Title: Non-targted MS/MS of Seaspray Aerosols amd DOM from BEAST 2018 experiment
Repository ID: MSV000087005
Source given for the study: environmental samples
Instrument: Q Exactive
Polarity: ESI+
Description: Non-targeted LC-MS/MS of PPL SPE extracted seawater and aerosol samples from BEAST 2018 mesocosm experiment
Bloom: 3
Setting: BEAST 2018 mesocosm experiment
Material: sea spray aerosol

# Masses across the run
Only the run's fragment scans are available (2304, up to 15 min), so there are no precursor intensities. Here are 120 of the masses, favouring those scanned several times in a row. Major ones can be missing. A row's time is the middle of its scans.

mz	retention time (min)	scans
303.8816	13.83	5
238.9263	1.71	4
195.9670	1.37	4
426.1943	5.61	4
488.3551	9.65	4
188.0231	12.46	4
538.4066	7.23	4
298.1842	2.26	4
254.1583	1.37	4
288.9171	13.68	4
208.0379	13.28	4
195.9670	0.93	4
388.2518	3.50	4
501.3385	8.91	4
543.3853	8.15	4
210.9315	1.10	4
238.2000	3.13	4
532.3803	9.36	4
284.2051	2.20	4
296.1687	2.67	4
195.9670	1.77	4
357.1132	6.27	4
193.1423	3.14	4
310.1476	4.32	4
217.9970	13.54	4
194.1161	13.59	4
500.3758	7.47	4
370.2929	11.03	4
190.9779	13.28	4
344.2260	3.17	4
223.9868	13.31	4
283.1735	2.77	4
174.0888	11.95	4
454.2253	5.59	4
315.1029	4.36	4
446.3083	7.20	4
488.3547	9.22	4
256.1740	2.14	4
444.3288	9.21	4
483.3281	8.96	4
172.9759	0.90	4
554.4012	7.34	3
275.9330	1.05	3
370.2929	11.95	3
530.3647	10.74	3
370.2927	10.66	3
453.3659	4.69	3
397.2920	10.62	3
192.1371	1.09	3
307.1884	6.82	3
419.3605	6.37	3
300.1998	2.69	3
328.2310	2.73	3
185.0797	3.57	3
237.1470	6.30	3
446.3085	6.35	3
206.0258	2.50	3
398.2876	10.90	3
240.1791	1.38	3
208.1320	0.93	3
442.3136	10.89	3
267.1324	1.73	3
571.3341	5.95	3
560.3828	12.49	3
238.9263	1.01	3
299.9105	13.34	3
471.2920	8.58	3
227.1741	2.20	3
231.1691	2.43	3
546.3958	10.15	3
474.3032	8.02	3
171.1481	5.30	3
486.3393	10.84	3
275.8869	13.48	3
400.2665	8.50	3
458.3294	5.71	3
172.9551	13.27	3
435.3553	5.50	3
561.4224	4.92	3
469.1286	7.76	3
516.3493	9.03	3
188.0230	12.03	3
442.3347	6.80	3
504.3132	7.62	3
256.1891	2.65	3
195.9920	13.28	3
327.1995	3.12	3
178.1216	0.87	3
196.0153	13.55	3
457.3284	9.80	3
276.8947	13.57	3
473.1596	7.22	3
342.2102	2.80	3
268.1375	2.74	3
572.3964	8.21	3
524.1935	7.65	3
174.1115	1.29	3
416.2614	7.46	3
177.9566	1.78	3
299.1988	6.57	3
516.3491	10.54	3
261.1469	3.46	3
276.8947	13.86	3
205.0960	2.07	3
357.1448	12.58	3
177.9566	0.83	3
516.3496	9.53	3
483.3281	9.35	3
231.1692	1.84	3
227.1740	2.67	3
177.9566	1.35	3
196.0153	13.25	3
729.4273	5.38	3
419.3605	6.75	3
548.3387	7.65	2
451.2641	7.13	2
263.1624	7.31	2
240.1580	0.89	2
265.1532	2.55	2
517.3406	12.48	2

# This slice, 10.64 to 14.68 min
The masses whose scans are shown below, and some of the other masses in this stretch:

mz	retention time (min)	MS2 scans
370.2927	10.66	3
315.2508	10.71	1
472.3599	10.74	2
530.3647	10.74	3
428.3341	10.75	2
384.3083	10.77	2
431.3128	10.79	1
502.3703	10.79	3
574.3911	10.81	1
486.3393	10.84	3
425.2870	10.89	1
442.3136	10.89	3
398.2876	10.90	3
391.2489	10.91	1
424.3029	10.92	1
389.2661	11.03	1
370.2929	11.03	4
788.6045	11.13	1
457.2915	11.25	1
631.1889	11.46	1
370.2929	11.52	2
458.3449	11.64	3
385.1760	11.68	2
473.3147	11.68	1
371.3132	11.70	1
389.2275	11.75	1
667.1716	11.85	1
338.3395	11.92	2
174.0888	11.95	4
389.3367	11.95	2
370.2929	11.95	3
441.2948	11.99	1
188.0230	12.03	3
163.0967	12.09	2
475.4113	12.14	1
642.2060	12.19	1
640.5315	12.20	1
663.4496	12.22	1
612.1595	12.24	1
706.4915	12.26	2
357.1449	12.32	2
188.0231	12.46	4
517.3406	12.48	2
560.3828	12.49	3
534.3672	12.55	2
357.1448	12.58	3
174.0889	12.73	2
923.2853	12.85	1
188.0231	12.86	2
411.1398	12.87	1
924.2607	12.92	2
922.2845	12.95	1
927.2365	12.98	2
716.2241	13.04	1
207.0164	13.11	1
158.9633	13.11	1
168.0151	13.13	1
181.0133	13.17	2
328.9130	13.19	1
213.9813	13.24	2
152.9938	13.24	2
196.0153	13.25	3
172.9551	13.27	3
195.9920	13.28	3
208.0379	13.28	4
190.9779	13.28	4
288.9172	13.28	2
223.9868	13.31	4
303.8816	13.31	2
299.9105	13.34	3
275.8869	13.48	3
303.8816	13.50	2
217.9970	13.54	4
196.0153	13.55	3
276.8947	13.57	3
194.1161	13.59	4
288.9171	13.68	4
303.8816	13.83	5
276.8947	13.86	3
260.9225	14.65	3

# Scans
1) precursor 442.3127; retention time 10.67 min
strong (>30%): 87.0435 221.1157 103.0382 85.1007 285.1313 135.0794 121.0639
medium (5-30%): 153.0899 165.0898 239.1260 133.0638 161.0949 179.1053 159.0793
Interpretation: Likely formula C24H40O6 ([M+NH4]+, ion C24H44NO6+).
Fragment ions: 85.1007 = C6H13+; 87.0435 = C4H7O2+; 103.0382 = C4H7O3+; 121.0639 = C8H9O+; 133.0638 = C9H9O+; 135.0794 = C9H11O+; 153.0899 = C9H13O2+; 159.0793 = C11H11O+; 161.0949 = C11H13O+; 165.0898 = C10H13O2+; 179.1053 = C11H15O2+; 221.1157 = C13H17O3+; 239.1260 = C13H19O4+; 285.1313 = C14H21O6+ (C10H23N lost)

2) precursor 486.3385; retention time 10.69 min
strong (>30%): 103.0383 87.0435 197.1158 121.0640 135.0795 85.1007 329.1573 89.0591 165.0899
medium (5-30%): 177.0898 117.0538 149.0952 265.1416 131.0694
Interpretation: Likely formula C26H44O7 ([M+NH4]+, ion C26H48NO7+).
Fragment ions: 85.1007 = C6H13+; 87.0435 = C4H7O2+; 103.0383 = C4H7O3+; 117.0538 = C5H9O3+; 121.0640 = C8H9O+; 131.0694 = C6H11O3+; 135.0795 = C9H11O+; 149.0952 = C10H13O+; 165.0899 = C10H13O2+; 177.0898 = C11H13O2+; 197.1158 = C11H17O3+; 265.1416 = C15H21O4+; 329.1573 = C16H25O7+ (C10H23N lost)

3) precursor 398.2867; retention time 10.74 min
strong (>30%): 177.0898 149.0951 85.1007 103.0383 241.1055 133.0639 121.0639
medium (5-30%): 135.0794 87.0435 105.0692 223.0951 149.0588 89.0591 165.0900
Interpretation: Likely formula C22H36O5 ([M+NH4]+, ion C22H40NO5+). A better scan would help confirm this.
Fragment ions: 85.1007 = C6H13+; 87.0435 = C4H7O2+; 103.0383 = C4H7O3+; 105.0692 = C8H9+; 121.0639 = C8H9O+; 133.0639 = C9H9O+; 135.0794 = C9H11O+; 149.0588 = C9H9O2+; 149.0951 = C10H13O+; 165.0900 = C10H13O2+; 177.0898 = C11H13O2+; 241.1055 = C12H17O5+ (C10H23N lost)

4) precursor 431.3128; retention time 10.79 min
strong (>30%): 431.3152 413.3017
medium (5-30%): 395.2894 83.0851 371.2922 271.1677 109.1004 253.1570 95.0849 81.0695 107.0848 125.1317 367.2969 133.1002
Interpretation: Likely formula C27H42O4 ([M+H]+, ion C27H43O4+).
Fragment ions: 81.0695 = C6H9+; 83.0851 = C6H11+; 95.0849 = C7H11+; 107.0848 = C8H11+; 109.1004 = C8H13+; 125.1317 = C9H17+; 133.1002 = C10H13+; 271.1677 = C18H23O2+ (C9H20O2 lost); 367.2969 = C26H39O+ (CH2O2 + H2O lost); 371.2922 = C25H39O2+ (C2H4O2 lost); 413.3017 = C27H41O3+ (H2O lost); 431.3152 = C27H43O4+ (precursor)

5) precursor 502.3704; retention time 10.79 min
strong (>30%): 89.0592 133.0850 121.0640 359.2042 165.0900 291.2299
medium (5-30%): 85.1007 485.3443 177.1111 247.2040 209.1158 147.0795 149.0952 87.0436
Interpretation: Likely formula C27H48O7 ([M+NH4]+, ion C27H52NO7+). Likely class: Benzene and substituted derivatives.
Fragment ions: 85.1007 = C6H13+; 87.0436 = C4H7O2+; 121.0640 = C8H9O+; 147.0795 = C10H11O+; 149.0952 = C10H13O+; 165.0900 = C10H13O2+; 209.1158 = C12H17O3+; 247.2040 = C17H27O+; 359.2042 = C18H31O7+ (C9H21N lost); 485.3443 = C27H49O7+ (NH3 lost)
Candidates for C27H48O7 [M+NH4]+, with the chance of each: 21% CCCCCCC(C)(C)c1ccc(OCCOCCOCCOCCOCCOCCO)cc1; 14% CCCCCCCCCc1ccc(OCCOCCOCCOCCOCCOCCO)cc1; 65% not listed

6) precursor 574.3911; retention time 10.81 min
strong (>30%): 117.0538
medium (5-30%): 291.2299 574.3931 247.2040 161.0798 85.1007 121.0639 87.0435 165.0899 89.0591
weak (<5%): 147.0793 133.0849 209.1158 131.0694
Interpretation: [M+NH4]+ of C30H52O9; a weak lead is CCCCCCCCCc1ccc(OCCOCCOCCOCCOCCOCCOCC(=O)OC)cc1 or something close to it. Likely class: Phenol ethers.
Fragment ions: 85.1007 = C6H13+; 87.0435 = C4H7O2+; 89.0591 = C4H9O2+; 117.0538 = C5H9O3+; 121.0639 = C8H9O+; 147.0793 = C10H11O+; 161.0798 = C7H13O4+; 165.0899 = C10H13O2+; 247.2040 = C17H27O+; 291.2299 = C19H31O2+; 574.3931 = C30H56NO9+ (precursor)
Candidates for C30H52O9 [M+NH4]+, with the chance of each: 41% CCCCCCCCCc1ccc(OCCOCCOCCOCCOCCOCCOCC(=O)OC)cc1; 19% CCCCCCCCCc1ccc(OCCOCCOCCOCCOCCOCCOCCC(=O)O)cc1; 40% not listed

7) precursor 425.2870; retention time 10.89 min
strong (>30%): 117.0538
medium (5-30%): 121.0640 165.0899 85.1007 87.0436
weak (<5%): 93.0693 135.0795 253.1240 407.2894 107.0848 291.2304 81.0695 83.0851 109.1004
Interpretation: This mass peaks at the same time as that of scan 1, and the two masses fit one molecule, C24H40O6, as [M+NH4]+ there and [M+H]+ here. [M+H]+ of C24H40O6; a weak lead is CCCCCCCCCc1ccc(OCCOCCOCCOCC(=O)OC)cc1 or something close to it.
Fragment ions: 85.1007 = C6H13+; 87.0436 = C4H7O2+; 93.0693 = C7H9+; 117.0538 = C5H9O3+; 121.0640 = C8H9O+; 135.0795 = C9H11O+; 165.0899 = C10H13O2+
Candidates for C24H40O6 [M+H]+, with the chance of each: 18% CCCCCCCCCc1ccc(OCCOCCOCCOCC(=O)OC)cc1; 4% CCCCCCCCCc1ccc(OCCOCCOCCOCCC(=O)O)cc1; 78% not listed

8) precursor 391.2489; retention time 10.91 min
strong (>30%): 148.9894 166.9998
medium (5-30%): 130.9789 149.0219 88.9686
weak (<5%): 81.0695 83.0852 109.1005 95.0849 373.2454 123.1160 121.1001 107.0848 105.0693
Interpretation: Likely formula C20H38O5S ([M+H]+, ion C20H39O5S+).
Fragment ions: 88.9686 = C2HO2S+; 130.9789 = C4H3O3S+; 148.9894 = C4H5O4S+; 166.9998 = C4H7O5S+
Candidates for C20H38O5S [M+H]+, with the chance of each: 13% CCCCC(CC)COC(=O)CS(=O)CC(=O)OCC(CC)CCCC (in silico); 4% bis(2-ethylhexyl) 2-hydroxysulfanylbutanedioate, CCCCC(CC)COC(=O)CC(SO)C(=O)OCC(CC)CCCC; 83% not listed

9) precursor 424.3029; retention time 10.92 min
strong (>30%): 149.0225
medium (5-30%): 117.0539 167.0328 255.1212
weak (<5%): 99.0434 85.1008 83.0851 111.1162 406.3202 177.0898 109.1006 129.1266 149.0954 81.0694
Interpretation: Best ion formula, uncertain: C24H42NO5+.
Fragment ions: 117.0539 = C5H9O3+; 149.0225 = C8H5O3+; 167.0328 = C8H7O4+; 255.1212 = C13H19O5+ (C11H23N lost)

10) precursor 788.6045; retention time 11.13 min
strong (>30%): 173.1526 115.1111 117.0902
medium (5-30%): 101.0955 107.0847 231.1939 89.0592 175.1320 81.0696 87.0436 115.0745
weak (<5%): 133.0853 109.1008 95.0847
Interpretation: Likely formula C40H82O13 ([M+NH4]+, ion C40H86NO13+).
Fragment ions: 81.0696 = C6H9+; 87.0436 = C4H7O2+; 89.0592 = C4H9O2+; 95.0847 = C7H11+; 101.0955 = C6H13O+; 107.0847 = C8H11+; 109.1008 = C8H13+; 115.0745 = C6H11O2+; 115.1111 = C7H15O+; 117.0902 = C6H13O2+; 133.0853 = C6H13O3+; 173.1526 = C10H21O2+; 175.1320 = C9H19O3+; 231.1939 = C13H27O3+
Candidates for C40H82O13 [M+NH4]+, with the chance of each: 49% CCCCOCC(C)OCC(C)OCC(C)OCC(C)OCC(C)OCC(C)OCC(C)OCC(C)OCC(C)OCC(C)OCC(C)OCC(C)O; 15% CCCCOC(C)COC(C)COC(C)COC(C)COC(C)COC(C)COC(C)COC(C)COC(C)COC(C)COC(C)COC(C)CO; 36% not listed

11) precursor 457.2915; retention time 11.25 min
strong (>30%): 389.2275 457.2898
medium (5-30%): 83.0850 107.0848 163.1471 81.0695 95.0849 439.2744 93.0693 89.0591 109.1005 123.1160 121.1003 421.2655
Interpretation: Best ion formula, uncertain: C28H41O5+. A better scan would help confirm this.
Fragment ions: 81.0695 = C6H9+; 83.0850 = C6H11+; 93.0693 = C7H9+; 95.0849 = C7H11+; 107.0848 = C8H11+; 109.1005 = C8H13+; 121.1003 = C9H13+; 123.1160 = C9H15+; 163.1471 = C12H19+; 457.2898 = C28H41O5+ (precursor)

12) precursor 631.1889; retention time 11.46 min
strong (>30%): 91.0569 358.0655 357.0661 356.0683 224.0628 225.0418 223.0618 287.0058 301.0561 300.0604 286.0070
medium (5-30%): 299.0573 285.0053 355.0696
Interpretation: Unknown.

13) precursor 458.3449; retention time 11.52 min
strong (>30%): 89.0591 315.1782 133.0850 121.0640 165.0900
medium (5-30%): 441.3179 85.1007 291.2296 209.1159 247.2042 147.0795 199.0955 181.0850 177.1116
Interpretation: Likely formula C25H44O6 ([M+NH4]+, ion C25H48NO6+).
Fragment ions: 85.1007 = C6H13+; 121.0640 = C8H9O+; 147.0795 = C10H11O+; 165.0900 = C10H13O2+; 181.0850 = C10H13O3+; 199.0955 = C10H15O4+; 209.1159 = C12H17O3+; 247.2042 = C17H27O+; 315.1782 = C16H27O6+ (C9H21N lost); 441.3179 = C25H45O6+ (NH3 lost)
Candidates for C25H44O6 [M+NH4]+, with the chance of each: 28% CCCCCCC(C)(C)c1ccc(OCCOCCOCCOCCOCCO)cc1; 14% CCCCCCCCCc1ccc(OCCOCCOCCOCCOCCO)cc1; 58% not listed

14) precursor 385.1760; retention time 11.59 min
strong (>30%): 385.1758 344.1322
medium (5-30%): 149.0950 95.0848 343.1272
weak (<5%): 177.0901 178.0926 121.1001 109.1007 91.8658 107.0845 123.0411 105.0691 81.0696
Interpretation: Low-mass fragments fit 149.0950 C10H13O+, 121.1001 C9H13+, 109.1007 C8H13+, 107.0845 C8H11+, 105.0691 C8H9+, 95.0848 C7H11+, 81.0696 C6H9+.

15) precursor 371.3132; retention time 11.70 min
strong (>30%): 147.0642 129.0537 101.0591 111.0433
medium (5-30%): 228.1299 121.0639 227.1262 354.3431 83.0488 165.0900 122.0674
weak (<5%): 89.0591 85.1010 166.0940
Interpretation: [M+H]+ of C22H42O4; best candidate, uncertain: Di(2-ethylhexyl) adipate, CCCCC(CC)COC(=O)CCCCC(=O)OCC(CC)CCCC. Likely class: Fatty Acyls.
Fragment ions: 83.0488 = C5H7O+; 101.0591 = C5H9O2+; 111.0433 = C6H7O2+; 121.0639 = C8H9O+; 129.0537 = C6H9O3+; 147.0642 = C6H11O4+; 165.0900 = C10H13O2+
Candidates for C22H42O4 [M+H]+, with the chance of each: 69% Di(2-ethylhexyl) adipate, CCCCC(CC)COC(=O)CCCCC(=O)OCC(CC)CCCC; 5% bis(2,2,4-trimethylpentyl) hexanedioate, CC(C)CC(C)(C)COC(=O)CCCCC(=O)OCC(C)(C)CC(C)C; 4% Dioctyl adipate, CCCCCCCCOC(=O)CCCCC(=O)OCCCCCCCC; 22% not listed

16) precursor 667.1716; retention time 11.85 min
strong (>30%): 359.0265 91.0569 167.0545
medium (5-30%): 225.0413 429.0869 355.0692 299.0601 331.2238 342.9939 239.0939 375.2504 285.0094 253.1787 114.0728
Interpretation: Likely siloxane background ion.

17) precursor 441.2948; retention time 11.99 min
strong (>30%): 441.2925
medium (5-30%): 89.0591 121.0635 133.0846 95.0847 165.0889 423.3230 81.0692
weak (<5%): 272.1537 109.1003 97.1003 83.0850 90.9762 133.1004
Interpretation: Best ion formula, uncertain: C26H42NaO4+.
Fragment ions: 81.0692 = C6H9+; 83.0850 = C6H11+; 95.0847 = C7H11+; 97.1003 = C7H13+; 109.1003 = C8H13+; 121.0635 = C8H9O+; 133.1004 = C10H13+; 441.2925 = C26H42NaO4+ (precursor)
Candidates for C26H42O4 [M+Na]+, with the chance of each: 24% Maxacalcitol, C=C1C(=CC=C2CCCC3(C)C2CCC3C(C)OCCC(C)(C)O)CC(O)CC1O; 76% not listed

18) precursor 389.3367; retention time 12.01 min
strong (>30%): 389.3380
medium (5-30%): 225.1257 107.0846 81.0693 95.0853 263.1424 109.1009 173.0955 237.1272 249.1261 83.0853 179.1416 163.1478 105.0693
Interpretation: Low-mass fragments fit 109.1009 C8H13+, 107.0846 C8H11+, 105.0693 C8H9+, 95.0853 C7H11+, 83.0853 C6H11+, 81.0693 C6H9+.

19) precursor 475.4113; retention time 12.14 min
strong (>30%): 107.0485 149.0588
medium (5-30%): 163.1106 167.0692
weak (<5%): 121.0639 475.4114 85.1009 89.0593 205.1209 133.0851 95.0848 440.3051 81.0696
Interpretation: Likely octadecyl 3-(3-tert-butyl-4-hydroxyphenyl)propanoate, CCCCCCCCCCCCCCCCCCOC(=O)CCc1ccc(O)c(C(C)(C)C)c1 or a close isomer (C31H54O3, [M+H]+). Likely class: Fatty Acyls.
Fragment ions: 107.0485 = C7H7O+; 121.0639 = C8H9O+; 149.0588 = C9H9O2+; 163.1106 = C11H15O+; 167.0692 = C9H11O3+; 475.4114 = C31H55O3+ (precursor)

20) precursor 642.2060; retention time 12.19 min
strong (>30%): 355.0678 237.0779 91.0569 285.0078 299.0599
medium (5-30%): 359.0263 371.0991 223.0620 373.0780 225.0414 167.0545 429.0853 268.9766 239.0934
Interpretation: Likely siloxane background ion.

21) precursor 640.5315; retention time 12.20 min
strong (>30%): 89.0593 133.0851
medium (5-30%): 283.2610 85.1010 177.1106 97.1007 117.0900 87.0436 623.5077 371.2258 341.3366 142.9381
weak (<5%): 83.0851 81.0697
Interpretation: [M+NH4]+ of C34H70O9; a weak lead is CCCCCCCCCCCCCCCCCCOCCOCCOCCOCCOCCOCCOCCOCCO or something close to it.
Fragment ions: 81.0697 = C6H9+; 83.0851 = C6H11+; 85.1010 = C6H13+; 87.0436 = C4H7O2+; 97.1007 = C7H13+; 117.0900 = C6H13O2+; 283.2610 = C18H35O2+; 371.2258 = C16H35O9+

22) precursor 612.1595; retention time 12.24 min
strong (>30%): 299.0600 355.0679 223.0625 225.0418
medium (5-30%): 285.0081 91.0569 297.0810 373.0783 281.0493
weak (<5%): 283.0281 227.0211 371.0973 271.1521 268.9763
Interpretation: Likely siloxane background ion.

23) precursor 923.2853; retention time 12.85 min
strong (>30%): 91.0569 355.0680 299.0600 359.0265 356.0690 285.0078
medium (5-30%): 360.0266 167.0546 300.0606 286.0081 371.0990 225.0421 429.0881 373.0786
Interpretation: Likely siloxane background ion.

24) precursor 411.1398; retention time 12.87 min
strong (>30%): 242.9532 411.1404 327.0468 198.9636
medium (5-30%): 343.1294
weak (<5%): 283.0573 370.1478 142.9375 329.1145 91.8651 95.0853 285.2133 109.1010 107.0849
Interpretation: Formula candidates: C15H27N2O9S+ 0.27.

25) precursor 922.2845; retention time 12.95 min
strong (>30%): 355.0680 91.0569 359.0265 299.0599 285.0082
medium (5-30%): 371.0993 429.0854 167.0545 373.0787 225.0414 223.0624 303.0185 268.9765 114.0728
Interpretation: Likely siloxane background ion.

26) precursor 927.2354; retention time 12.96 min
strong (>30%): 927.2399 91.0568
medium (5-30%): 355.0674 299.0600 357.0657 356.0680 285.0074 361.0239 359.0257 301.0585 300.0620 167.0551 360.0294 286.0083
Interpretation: Likely siloxane background ion.

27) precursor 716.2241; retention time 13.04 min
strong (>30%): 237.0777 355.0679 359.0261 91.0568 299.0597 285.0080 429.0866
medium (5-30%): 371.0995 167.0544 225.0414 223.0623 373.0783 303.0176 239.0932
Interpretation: Likely siloxane background ion.

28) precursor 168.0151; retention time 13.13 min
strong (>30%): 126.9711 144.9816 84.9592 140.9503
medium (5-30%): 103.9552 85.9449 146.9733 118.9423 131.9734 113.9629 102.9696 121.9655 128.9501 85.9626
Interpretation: Likely inorganic or metal-containing ion.

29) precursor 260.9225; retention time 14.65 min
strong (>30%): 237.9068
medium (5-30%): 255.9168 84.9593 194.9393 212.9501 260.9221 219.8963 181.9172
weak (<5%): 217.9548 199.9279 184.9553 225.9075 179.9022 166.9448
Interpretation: Likely inorganic or metal-containing ion.

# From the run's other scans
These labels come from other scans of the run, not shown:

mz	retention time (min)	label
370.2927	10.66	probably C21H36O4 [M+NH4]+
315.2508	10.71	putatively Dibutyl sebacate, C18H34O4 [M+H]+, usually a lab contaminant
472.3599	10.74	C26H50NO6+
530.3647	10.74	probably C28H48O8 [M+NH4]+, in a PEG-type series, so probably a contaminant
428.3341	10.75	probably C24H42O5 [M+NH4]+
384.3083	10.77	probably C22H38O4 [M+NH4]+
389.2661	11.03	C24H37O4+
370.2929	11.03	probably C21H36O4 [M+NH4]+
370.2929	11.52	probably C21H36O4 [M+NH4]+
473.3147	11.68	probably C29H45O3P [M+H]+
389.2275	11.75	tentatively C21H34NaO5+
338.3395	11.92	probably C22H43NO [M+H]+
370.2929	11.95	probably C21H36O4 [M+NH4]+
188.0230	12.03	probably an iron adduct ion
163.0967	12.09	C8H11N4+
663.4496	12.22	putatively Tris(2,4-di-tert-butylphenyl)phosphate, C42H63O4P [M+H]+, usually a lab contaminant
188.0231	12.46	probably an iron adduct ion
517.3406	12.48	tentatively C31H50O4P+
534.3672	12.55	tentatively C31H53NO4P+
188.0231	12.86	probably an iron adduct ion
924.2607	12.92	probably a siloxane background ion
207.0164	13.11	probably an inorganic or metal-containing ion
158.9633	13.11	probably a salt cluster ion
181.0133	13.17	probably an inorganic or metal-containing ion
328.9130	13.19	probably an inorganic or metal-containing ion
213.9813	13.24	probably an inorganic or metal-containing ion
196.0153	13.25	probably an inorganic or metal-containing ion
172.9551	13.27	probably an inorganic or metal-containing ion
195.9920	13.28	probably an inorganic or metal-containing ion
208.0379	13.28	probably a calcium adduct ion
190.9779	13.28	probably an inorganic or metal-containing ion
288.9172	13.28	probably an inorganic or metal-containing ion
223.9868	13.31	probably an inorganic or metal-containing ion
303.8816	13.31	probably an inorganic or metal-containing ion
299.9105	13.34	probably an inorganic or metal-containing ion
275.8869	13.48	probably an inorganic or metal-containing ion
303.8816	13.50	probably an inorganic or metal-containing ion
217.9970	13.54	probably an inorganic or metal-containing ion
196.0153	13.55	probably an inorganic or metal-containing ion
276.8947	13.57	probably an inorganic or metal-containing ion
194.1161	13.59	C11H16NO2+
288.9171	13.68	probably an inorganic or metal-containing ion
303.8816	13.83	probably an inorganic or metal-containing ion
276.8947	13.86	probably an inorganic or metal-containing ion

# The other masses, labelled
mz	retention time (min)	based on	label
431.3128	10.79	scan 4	probably C27H42O4 [M+H]+
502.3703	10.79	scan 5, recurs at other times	probably C27H48O7 [M+NH4]+ (perhaps background, or a peak's tail)
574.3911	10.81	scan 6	tentatively CCCCCCCCCc1ccc(OCCOCCOCCOCCOCCOCCOCC(=O)OC)cc1 or an isomer, C30H52O9 [M+NH4]+, usually a lab contaminant
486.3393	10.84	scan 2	probably C26H44O7 [M+NH4]+, in a PEG-type series, so probably a contaminant
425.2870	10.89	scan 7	tentatively CCCCCCCCCc1ccc(OCCOCCOCCOCC(=O)OC)cc1 or an isomer, C24H40O6 [M+H]+, usually a lab contaminant
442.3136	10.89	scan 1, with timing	probably [M+NH4]+ of the molecule that gives 425.2870 (tentatively CCCCCCCCCc1ccc(OCCOCCOCCOCC(=O)OC)cc1 or an isomer), usually a lab contaminant
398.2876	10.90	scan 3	probably C22H36O5 [M+NH4]+, in a PEG-type series, so probably a contaminant
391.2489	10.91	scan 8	probably C20H38O5S [M+H]+
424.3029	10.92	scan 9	tentatively C24H42NO5+
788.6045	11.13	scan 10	probably C40H82O13 [M+NH4]+
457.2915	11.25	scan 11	tentatively C28H41O5+
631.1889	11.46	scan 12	no label
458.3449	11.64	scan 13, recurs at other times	probably C25H44O6 [M+NH4]+ (perhaps background, or a peak's tail)
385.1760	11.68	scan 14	no label
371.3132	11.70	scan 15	tentatively Di(2-ethylhexyl) adipate, C22H42O4 [M+H]+, usually a lab contaminant
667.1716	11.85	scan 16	probably a siloxane background ion
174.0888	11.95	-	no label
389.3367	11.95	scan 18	no label
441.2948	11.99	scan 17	tentatively C26H42NaO4+
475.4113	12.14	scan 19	likely octadecyl 3-(3-tert-butyl-4-hydroxyphenyl)propanoate or an isomer, C31H54O3 [M+H]+, usually a lab contaminant
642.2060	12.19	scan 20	probably a siloxane background ion
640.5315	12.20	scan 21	tentatively CCCCCCCCCCCCCCCCCCOCCOCCOCCOCCOCCOCCOCCOCCO or an isomer, C34H70O9 [M+NH4]+, usually a lab contaminant
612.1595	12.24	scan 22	probably a siloxane background ion
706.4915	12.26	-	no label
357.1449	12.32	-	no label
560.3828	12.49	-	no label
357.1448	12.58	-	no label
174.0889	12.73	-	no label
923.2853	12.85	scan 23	probably a siloxane background ion
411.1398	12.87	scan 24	no label
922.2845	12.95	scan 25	probably a siloxane background ion
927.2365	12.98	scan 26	probably a siloxane background ion
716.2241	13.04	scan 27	probably a siloxane background ion
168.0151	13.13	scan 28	probably an inorganic or metal-containing ion
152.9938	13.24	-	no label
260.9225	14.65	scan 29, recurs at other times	probably an inorganic or metal-containing ion (perhaps background, or a peak's tail)

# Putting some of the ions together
- At 10.89 min, 2 masses probably come from one molecule, tentatively CCCCCCCCCc1ccc(OCCOCCOCCOCC(=O)OC)cc1 or an isomer (C24H40O6), usually a lab contaminant: 425.2870 [M+H]+ and 442.3136 [M+NH4]+.